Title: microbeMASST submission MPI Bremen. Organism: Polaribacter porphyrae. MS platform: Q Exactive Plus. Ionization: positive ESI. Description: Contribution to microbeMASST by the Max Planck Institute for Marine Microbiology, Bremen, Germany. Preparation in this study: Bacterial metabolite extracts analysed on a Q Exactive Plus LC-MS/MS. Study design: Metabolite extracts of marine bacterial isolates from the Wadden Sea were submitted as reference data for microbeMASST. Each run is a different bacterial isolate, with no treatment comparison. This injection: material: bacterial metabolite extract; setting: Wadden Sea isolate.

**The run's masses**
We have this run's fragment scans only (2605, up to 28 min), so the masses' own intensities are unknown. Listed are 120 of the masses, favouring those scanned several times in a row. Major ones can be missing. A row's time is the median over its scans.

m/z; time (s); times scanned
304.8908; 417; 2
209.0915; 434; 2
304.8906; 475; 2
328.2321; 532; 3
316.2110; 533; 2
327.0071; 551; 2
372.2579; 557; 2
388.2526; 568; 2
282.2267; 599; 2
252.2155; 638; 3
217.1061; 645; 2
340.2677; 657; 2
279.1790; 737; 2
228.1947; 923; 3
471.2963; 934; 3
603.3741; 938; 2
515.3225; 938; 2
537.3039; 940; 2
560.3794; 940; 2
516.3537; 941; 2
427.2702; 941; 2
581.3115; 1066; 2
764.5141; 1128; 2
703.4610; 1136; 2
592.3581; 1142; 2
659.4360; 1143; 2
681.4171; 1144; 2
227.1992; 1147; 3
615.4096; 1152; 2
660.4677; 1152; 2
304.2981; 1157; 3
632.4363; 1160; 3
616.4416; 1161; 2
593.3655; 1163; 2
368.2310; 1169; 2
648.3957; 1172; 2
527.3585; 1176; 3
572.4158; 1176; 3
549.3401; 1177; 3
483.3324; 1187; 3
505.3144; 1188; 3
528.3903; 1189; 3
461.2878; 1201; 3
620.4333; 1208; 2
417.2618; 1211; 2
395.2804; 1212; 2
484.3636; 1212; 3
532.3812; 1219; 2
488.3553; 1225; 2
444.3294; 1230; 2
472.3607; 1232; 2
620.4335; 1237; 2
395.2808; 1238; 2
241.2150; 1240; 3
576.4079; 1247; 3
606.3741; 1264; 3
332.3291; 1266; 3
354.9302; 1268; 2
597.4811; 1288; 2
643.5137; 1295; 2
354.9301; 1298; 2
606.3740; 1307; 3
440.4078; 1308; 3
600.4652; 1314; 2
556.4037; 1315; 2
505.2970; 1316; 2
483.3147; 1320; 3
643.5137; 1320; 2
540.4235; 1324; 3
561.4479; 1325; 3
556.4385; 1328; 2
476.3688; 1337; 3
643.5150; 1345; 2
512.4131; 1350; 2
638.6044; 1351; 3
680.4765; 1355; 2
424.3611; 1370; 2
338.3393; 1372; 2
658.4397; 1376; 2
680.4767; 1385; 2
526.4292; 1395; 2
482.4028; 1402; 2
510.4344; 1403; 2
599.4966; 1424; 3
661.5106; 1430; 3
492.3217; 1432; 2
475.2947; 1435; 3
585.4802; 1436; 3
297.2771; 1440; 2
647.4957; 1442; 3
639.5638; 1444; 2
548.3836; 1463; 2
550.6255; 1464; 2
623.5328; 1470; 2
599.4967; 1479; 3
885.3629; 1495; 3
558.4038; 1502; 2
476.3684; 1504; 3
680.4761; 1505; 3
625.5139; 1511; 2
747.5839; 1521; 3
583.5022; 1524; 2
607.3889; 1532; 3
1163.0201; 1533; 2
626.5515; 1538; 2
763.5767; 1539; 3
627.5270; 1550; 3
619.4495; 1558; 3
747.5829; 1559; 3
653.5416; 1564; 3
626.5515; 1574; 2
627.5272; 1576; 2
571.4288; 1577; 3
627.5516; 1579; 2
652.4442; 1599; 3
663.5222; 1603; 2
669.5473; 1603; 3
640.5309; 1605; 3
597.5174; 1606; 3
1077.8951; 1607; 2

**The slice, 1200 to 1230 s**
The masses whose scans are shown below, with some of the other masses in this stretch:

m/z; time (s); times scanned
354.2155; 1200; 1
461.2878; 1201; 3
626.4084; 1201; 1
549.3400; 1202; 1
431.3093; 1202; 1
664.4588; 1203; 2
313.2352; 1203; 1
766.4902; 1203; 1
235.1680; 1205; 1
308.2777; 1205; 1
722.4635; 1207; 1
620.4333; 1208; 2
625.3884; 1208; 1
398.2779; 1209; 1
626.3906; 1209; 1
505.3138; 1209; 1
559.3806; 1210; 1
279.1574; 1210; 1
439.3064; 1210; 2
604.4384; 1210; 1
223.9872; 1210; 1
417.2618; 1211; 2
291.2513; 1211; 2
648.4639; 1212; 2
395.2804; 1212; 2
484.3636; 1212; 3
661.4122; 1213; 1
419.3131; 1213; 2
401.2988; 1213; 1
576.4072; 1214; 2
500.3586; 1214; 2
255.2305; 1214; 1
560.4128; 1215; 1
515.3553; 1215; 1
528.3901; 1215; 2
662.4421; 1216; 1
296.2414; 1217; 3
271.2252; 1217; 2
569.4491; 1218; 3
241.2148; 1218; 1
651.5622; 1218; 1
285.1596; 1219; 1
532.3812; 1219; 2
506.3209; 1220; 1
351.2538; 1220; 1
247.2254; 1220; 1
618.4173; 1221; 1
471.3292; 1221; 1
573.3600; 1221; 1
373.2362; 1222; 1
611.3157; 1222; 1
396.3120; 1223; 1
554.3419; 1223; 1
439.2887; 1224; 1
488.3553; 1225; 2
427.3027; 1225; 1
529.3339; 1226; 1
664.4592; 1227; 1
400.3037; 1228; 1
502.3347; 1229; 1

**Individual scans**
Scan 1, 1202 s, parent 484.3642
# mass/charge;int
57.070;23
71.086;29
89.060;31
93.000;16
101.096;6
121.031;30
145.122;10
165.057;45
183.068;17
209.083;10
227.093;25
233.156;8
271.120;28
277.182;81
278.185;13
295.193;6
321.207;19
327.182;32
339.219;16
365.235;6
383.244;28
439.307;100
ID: By mass alone: 145.122 C8H17O2+, 101.096 C6H13O+, 89.060 C4H9O2+, 71.086 C5H11+.

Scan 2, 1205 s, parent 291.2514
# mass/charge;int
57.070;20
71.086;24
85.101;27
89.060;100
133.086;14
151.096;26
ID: Tentatively 2-[2-(2-decoxyethoxy)ethoxy]ethanol, CCCCCCCCCCOCCOCCOCCO or a related isomer (C16H34O4, [M+H]+). (p = 0.53).
Peak assignments:
  57.070 C4H9+
  71.086 C5H11+
  85.101 C6H13+
  151.096 C6H15O4+

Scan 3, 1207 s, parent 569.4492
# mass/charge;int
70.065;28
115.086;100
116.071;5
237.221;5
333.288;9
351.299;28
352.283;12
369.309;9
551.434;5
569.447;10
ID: C32H61N2O6+; most likely C32H60N2O6 as [M+H]+. No structure assigned. (p = 0.77). Likely class: Carboxylic acids and derivatives.
Peak assignments:
  70.065 C4H8N+
  115.086 C5H11N2O+
  116.071 C5H10NO2+
  237.221 C16H29O+
  351.299 C21H39N2O2+
  569.447 precursor

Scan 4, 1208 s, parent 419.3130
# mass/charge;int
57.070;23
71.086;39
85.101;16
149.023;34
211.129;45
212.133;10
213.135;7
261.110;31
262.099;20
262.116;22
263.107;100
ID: C26H43O4+; most likely C26H42O4 as [M+H]+. No structure assigned.

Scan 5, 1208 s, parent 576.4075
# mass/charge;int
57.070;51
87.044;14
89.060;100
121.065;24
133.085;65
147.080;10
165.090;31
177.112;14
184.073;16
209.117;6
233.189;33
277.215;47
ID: [M+NH4]+ of C30H54O9; best candidate, uncertain: Anapoe-X-114, CC(C)(C)CC(C)(C)c1ccc(OCCOCCOCCOCCOCCOCCOCCOCCO)cc1. (p = 0.52).
Candidates for C30H54O9 [M+NH4]+, with the chance of each:
  0.52 Anapoe-X-114, CC(C)(C)CC(C)(C)c1ccc(OCCOCCOCCOCCOCCOCCOCCOCCO)cc1
  0.11 CCCCCCCCc1ccc(OCCOCCOCCOCCOCCOCCOCCOCCO)cc1
  0.37 none of these
Peak assignments:
  57.070 C4H9+
  87.044 C4H7O2+
  89.060 C4H9O2+
  121.065 C8H9O+
  133.085 C6H13O3+
  147.080 C10H11O+
  165.090 C10H13O2+
  177.112 C8H17O4+
  209.117 C12H17O3+
  233.189 C16H25O+
  277.215 C18H29O2+

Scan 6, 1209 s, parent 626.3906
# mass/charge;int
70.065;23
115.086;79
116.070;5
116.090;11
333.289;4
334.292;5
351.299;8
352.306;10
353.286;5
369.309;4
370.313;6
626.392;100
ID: By mass alone: 116.070 C5H10NO2+, 115.086 C5H11N2O+, 70.065 C4H8N+.

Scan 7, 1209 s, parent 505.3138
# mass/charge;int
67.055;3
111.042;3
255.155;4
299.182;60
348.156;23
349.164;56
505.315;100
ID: Tentative composition C24H50NaO7S+. (p = 0.57).
Peak assignments:
  67.055 C5H7+
  111.042 C4H8NaO2+
  255.155 C12H24NaO4+
  299.182 C14H28NaO5+
  349.164 C14H30NaO6S+
  505.315 precursor

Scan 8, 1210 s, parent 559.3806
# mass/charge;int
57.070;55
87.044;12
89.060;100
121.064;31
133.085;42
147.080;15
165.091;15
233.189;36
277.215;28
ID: Elutes with scan 5, and the two masses fit one molecule, C30H54O9, as [M+NH4]+ there and [M+H]+ here. Likely Anapoe-X-114, CC(C)(C)CC(C)(C)c1ccc(OCCOCCOCCOCCOCCOCCOCCOCCO)cc1 (C30H54O9, [M+H]+). (p = 0.70).
Candidates for C30H54O9 [M+H]+, with the chance of each:
  0.70 Anapoe-X-114, CC(C)(C)CC(C)(C)c1ccc(OCCOCCOCCOCCOCCOCCOCCOCCO)cc1
  0.30 none of these
Peak assignments:
  57.070 C4H9+ from *C(C)(C)C
  87.044 C4H7O2+
  89.060 C4H9O2+ from *CCOCCO
  121.064 C8H9O+
  133.085 C6H13O3+ from *CCOCCOCCO
  147.080 C10H11O+
  165.091 C10H13O2+
  233.189 C16H25O+ from *CCOc1ccc(C(C)(C)CC(C)(C)C)cc1
  277.215 C18H29O2+ from *CCOCCOc1ccc(C(C)(C)CC(C)(C)C)cc1

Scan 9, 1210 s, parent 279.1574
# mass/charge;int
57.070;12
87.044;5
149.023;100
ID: C16H23O4+; most likely C16H22O4 as [M+H]+. No structure assigned. (p = 0.97). Likely class: Benzene and substituted derivatives.
Peak assignments:
  57.070 C4H9+
  87.044 C4H7O2+
  149.023 C8H5O3+

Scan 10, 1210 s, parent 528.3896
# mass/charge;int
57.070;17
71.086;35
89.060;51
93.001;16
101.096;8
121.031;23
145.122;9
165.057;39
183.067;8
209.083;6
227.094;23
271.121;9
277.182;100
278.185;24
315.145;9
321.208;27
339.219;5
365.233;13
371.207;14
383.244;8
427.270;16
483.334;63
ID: Mass differences fit C2H7N to 483.334. By mass alone: 145.122 C8H17O2+, 101.096 C6H13O+, 89.060 C4H9O2+, 71.086 C5H11+.

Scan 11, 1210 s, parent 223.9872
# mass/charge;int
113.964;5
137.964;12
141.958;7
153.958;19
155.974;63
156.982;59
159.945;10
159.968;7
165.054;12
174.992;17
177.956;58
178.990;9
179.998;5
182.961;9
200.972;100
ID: Reads as inorganic or metal-containing ion. (p = 0.80)

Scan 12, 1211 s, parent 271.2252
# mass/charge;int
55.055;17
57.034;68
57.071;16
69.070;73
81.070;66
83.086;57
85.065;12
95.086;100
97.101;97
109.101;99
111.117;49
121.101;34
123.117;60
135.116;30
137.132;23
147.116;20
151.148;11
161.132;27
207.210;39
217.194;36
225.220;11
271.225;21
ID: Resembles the [M+H]+ spectrum of FA 18:2;O (m/z 297.2424); the precursor differs by -C2H2. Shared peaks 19, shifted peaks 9. Formula C16H30O3, [M+H]+. The scaffold is a hypothesis.
Peak assignments:
  55.055 C4H7+
  57.034 C3H5O+
  57.071 C4H9+
  69.070 C5H9+
  81.070 C6H9+
  83.086 C6H11+
  85.065 C5H9O+
  95.086 C7H11+
  97.101 C7H13+
  109.101 C8H13+
  111.117 C8H15+
  121.101 C9H13+
  123.117 C9H15+
  135.116 C10H15+
  137.132 C10H17+
  147.116 C11H15+
  217.194 C16H25+ loss of 3 H2O
  271.225 precursor

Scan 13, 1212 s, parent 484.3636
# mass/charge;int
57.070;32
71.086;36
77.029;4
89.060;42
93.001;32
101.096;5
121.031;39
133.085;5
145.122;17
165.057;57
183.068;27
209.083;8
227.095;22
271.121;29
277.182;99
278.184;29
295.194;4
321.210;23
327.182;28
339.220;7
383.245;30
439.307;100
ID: Mass differences fit C2H7N to 439.307. By mass alone: 145.122 C8H17O2+, 89.060 C4H9O2+, 71.086 C5H11+.

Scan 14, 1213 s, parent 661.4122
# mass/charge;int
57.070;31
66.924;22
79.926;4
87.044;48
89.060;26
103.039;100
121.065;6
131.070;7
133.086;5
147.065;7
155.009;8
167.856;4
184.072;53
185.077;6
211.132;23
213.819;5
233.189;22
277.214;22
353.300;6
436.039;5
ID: By mass alone: 147.065 C6H11O4+, 131.070 C6H11O3+, 121.065 C8H9O+, 103.039 C4H7O3+, 89.060 C4H9O2+, 87.044 C4H7O2+.

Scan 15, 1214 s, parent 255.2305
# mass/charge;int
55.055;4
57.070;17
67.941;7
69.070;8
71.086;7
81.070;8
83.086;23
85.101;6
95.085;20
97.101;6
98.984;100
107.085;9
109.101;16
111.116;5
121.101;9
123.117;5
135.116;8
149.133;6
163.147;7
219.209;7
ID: Ion formula C16H31O2+; adduct and structure open. Some main peaks are unassigned, so the spectrum may be mixed.

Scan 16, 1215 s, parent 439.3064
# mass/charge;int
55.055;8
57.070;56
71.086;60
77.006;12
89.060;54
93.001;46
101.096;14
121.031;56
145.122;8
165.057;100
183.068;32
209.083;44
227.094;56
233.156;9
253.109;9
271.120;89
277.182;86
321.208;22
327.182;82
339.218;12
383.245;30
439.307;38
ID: Mass differences fit C4H8 to 383.245. By mass alone: 145.122 C8H17O2+, 101.096 C6H13O+, 89.060 C4H9O2+, 71.086 C5H11+, 55.055 C4H7+. Formula candidates: C22H47O6S+ 0.18.

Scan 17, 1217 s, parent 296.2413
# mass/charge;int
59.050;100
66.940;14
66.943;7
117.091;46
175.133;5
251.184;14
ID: C14H34NO5+; most likely C14H30O5 as [M+NH4]+. No structure assigned. (p = 0.70).
Candidates for C14H30O5 [M+NH4]+, with the chance of each:
  0.27 CCOCC(C)OCC(C)OCC(C)OCC(C)O
  0.08 2-[2-[2-(2-ethoxypropoxy)propoxy]propoxy]propan-1-ol, CCOC(C)COC(C)COC(C)COC(C)CO
  0.03 CCOCCCOCCCOCCCOCCCO (in silico)
  0.62 none of these
Peak assignments:
  59.050 C3H7O+
  117.091 C6H13O2+
  251.184 C12H27O5+ loss of C2H7N

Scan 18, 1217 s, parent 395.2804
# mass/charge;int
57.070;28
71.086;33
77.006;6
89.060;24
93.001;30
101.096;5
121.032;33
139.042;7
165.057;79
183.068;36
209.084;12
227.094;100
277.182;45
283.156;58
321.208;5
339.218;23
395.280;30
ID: Mass differences fit C4H8 to 339.218. By mass alone: 89.060 C4H9O2+, 71.086 C5H11+. Formula candidates: C20H43O5S+ 0.18.

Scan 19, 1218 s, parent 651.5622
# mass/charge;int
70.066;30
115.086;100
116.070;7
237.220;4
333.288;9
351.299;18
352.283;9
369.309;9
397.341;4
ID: C39H75N2O5+; most likely C39H74N2O5 as [M+H]+. No structure assigned. (p = 0.97).
Candidates for C39H74N2O5 [M+H]+, with the chance of each:
  0.09 CCCCCCCCC=CCCCCCCCC(=O)OC(CCCCCCCCCCCCC)CC(=O)NC(CCCN)C(=O)O (in silico)
  0.07 CCCCCCCCC=CCCCCCCCC(=O)OC(CCCCCCCC)CCCCCCC(=O)NC(CCCN)C(=O)O
  0.84 none of these
Peak assignments:
  70.066 C4H8N+
  115.086 C5H11N2O+
  116.070 C5H10NO2+
  237.220 C16H29O+
  333.288 C21H37N2O+
  351.299 C21H39N2O2+
  352.283 C21H38NO3+
  369.309 C21H41N2O3+
  397.341 C23H45N2O3+

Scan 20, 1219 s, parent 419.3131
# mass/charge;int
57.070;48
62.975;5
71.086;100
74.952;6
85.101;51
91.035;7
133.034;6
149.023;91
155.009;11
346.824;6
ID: Formula candidates: C26H43O4+ 0.83. Top candidate: [M+H]+ of C26H42O4. Assuming C26H43O4+: assigned ions: 149.023 C8H5O3+, 85.101 C6H13+, 71.086 C5H11+, 57.070 C4H9+.

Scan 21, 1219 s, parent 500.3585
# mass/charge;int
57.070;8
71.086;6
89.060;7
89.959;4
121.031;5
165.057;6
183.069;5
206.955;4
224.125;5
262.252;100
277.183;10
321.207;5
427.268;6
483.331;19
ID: By mass alone: 89.060 C4H9O2+, 71.086 C5H11+.

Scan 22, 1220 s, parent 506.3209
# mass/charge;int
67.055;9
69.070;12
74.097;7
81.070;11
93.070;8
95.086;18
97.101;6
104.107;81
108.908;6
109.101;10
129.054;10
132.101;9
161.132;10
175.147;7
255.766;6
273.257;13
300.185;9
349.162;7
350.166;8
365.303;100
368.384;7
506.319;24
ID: lysophosphatidylethanolamine; LPE 20:2; C25H48NO7P; [M+H]+. The chain is known only by its carbons and double bonds.
Peak assignments:
  67.055 C5H7+
  69.070 C5H9+
  74.097 C4H12N+
  81.070 C6H9+
  93.070 C7H9+
  95.086 C7H11+
  97.101 C7H13+
  109.101 C8H13+
  129.054 C6H9O3+
  132.101 C6H14NO2+
  161.132 C12H17+
  175.147 C13H19+
  273.257 C20H33+
  365.303 C23H41O3+
  506.319 precursor

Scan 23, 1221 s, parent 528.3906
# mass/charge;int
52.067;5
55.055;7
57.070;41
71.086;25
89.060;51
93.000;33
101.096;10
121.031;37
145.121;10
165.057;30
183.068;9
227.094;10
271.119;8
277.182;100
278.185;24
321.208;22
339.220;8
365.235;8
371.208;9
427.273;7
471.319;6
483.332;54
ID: By mass alone: 101.096 C6H13O+, 89.060 C4H9O2+, 71.086 C5H11+.

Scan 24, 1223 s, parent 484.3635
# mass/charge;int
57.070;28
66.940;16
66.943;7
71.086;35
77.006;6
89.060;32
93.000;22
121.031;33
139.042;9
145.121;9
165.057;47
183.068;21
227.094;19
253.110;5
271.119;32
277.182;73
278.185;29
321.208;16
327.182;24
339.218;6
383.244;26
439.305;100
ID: By mass alone: 89.060 C4H9O2+, 71.086 C5H11+.

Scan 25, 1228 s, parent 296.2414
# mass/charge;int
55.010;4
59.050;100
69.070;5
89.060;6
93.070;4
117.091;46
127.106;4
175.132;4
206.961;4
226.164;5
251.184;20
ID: Tentative composition C14H34NO5+. (p = 0.71).
Candidates for C14H30O5 [M+NH4]+, with the chance of each:
  0.27 CCOCC(C)OCC(C)OCC(C)OCC(C)O
  0.08 2-[2-[2-(2-ethoxypropoxy)propoxy]propoxy]propan-1-ol, CCOC(C)COC(C)COC(C)COC(C)CO
  0.03 CCOCCCOCCCOCCCOCCCO (in silico)
  0.62 none of these
Peak assignments:
  59.050 C3H7O+
  69.070 C5H9+
  89.060 C4H9O2+
  93.070 C7H9+
  117.091 C6H13O2+
  251.184 C12H27O5+ loss of C2H7N

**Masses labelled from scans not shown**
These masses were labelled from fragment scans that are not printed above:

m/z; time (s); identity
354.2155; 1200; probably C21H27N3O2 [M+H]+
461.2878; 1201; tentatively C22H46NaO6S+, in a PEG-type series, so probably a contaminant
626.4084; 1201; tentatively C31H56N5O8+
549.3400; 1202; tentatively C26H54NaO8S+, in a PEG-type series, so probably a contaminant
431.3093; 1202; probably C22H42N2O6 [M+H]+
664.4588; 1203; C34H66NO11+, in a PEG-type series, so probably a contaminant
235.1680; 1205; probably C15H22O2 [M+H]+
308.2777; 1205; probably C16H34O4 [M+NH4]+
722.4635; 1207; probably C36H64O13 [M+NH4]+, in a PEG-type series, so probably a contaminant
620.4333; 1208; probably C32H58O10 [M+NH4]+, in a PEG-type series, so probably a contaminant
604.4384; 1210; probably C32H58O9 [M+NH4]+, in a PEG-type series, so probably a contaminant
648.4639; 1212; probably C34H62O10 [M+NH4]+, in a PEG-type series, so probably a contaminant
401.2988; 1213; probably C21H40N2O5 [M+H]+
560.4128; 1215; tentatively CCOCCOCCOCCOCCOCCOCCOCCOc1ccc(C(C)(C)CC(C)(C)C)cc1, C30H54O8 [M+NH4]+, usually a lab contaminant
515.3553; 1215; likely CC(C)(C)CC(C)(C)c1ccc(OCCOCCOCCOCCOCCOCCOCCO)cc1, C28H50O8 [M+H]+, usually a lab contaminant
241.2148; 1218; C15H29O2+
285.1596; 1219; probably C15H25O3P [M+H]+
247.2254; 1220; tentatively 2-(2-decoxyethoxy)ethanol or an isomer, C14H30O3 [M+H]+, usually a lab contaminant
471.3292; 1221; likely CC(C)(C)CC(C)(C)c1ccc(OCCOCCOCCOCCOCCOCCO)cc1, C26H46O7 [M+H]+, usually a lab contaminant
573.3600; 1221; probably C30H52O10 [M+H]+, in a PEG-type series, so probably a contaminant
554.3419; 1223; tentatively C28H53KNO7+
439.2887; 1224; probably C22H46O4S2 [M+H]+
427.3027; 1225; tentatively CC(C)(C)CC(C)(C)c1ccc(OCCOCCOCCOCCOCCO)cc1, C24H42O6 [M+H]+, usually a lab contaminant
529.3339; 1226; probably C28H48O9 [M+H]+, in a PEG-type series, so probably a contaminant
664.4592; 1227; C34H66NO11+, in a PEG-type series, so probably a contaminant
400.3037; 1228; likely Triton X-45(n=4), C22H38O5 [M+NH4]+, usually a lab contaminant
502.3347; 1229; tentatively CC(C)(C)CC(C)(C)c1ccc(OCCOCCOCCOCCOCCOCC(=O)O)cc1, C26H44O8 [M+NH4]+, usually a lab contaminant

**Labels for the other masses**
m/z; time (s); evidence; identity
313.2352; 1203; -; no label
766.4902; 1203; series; likely a PEG-type polymer or detergent, in a series with steps of C2H4O
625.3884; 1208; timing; probably [M+Na]+ of the molecule that gives 620.4333 (C32H58O10), in a PEG-type series, so probably a contaminant
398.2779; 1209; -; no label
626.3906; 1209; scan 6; no label
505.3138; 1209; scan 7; tentatively C24H50NaO7S+, in a PEG-type series, so probably a contaminant
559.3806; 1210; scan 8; likely Anapoe-X-114, C30H54O9 [M+H]+, usually a lab contaminant
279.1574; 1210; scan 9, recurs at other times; probably C16H22O4 [M+H]+ (perhaps background, or a peak's tail)
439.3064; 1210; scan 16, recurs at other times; no label (perhaps background, or a peak's tail)
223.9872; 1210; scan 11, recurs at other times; probably an inorganic or metal-containing ion (perhaps background, or a peak's tail)
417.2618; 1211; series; likely a PEG-type polymer or detergent, in a series with steps of C2H4O
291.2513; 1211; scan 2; tentatively 2-[2-(2-decoxyethoxy)ethoxy]ethanol or an isomer, C16H34O4 [M+H]+, usually a lab contaminant
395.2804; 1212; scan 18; no label
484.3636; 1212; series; likely a PEG-type polymer or detergent, in a series with steps of C2H4O
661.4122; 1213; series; likely a PEG-type polymer or detergent, in a series with steps of C2H4O
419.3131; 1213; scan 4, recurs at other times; probably C26H42O4 [M+H]+ (perhaps background, or a peak's tail)
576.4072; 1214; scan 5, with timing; probably [M+NH4]+ of the molecule that gives 559.3806 (likely Anapoe-X-114), usually a lab contaminant
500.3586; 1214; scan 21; no label
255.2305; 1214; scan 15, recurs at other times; probably C16H31O2+ (the spectrum may be mixed) (perhaps background, or a peak's tail)
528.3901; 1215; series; likely a PEG-type polymer or detergent, in a series with steps of C2H4O
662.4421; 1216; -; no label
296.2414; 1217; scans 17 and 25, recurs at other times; probably C14H30O5 [M+NH4]+ (perhaps background, or a peak's tail)
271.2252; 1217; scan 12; probably C16H30O3 [M+H]+
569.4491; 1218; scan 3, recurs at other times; probably C32H60N2O6 [M+H]+ (perhaps background, or a peak's tail)
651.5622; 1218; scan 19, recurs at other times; probably C39H74N2O5 [M+H]+ (perhaps background, or a peak's tail)
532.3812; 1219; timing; probably [M+NH4]+ of the molecule that gives 515.3553 (C28H50O8), usually a lab contaminant
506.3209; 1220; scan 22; LPE 20:2, C25H48NO7P [M+H]+
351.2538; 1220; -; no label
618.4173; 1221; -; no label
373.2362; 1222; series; likely a PEG-type polymer or detergent, in a series with steps of C2H4O
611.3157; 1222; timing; probably [M+K]+ of the molecule that gives 573.3600 (C30H52O10), in a PEG-type series, so probably a contaminant
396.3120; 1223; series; likely a PEG-type polymer or detergent, in a series with steps of C2H4O
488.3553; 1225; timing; probably [M+NH4]+ of the molecule that gives 471.3292 (C26H46O7), usually a lab contaminant

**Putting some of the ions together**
- At 1208 s, 2 masses probably come from one molecule, C32H58O10, in a PEG-type series, so probably a contaminant: 620.4333 [M+NH4]+ and 625.3884 [M+Na]+.
- At 1210 s, 2 masses probably come from one molecule, likely Anapoe-X-114 (C30H54O9), usually a lab contaminant: 559.3806 [M+H]+ and 576.4072 [M+NH4]+.
- At 1215 s, 2 masses probably come from one molecule, likely CC(C)(C)CC(C)(C)c1ccc(OCCOCCOCCOCCOCCOCCOCCO)cc1 (C28H50O8), usually a lab contaminant: 515.3553 [M+H]+ and 532.3812 [M+NH4]+.
- At 1221 s, 2 masses probably come from one molecule, likely CC(C)(C)CC(C)(C)c1ccc(OCCOCCOCCOCCOCCOCCO)cc1 (C26H46O7), usually a lab contaminant: 471.3292 [M+H]+ and 488.3553 [M+NH4]+.
- At 1221 s, 2 masses probably come from one molecule, C30H52O10, in a PEG-type series, so probably a contaminant: 573.3600 [M+H]+ and 611.3157 [M+K]+.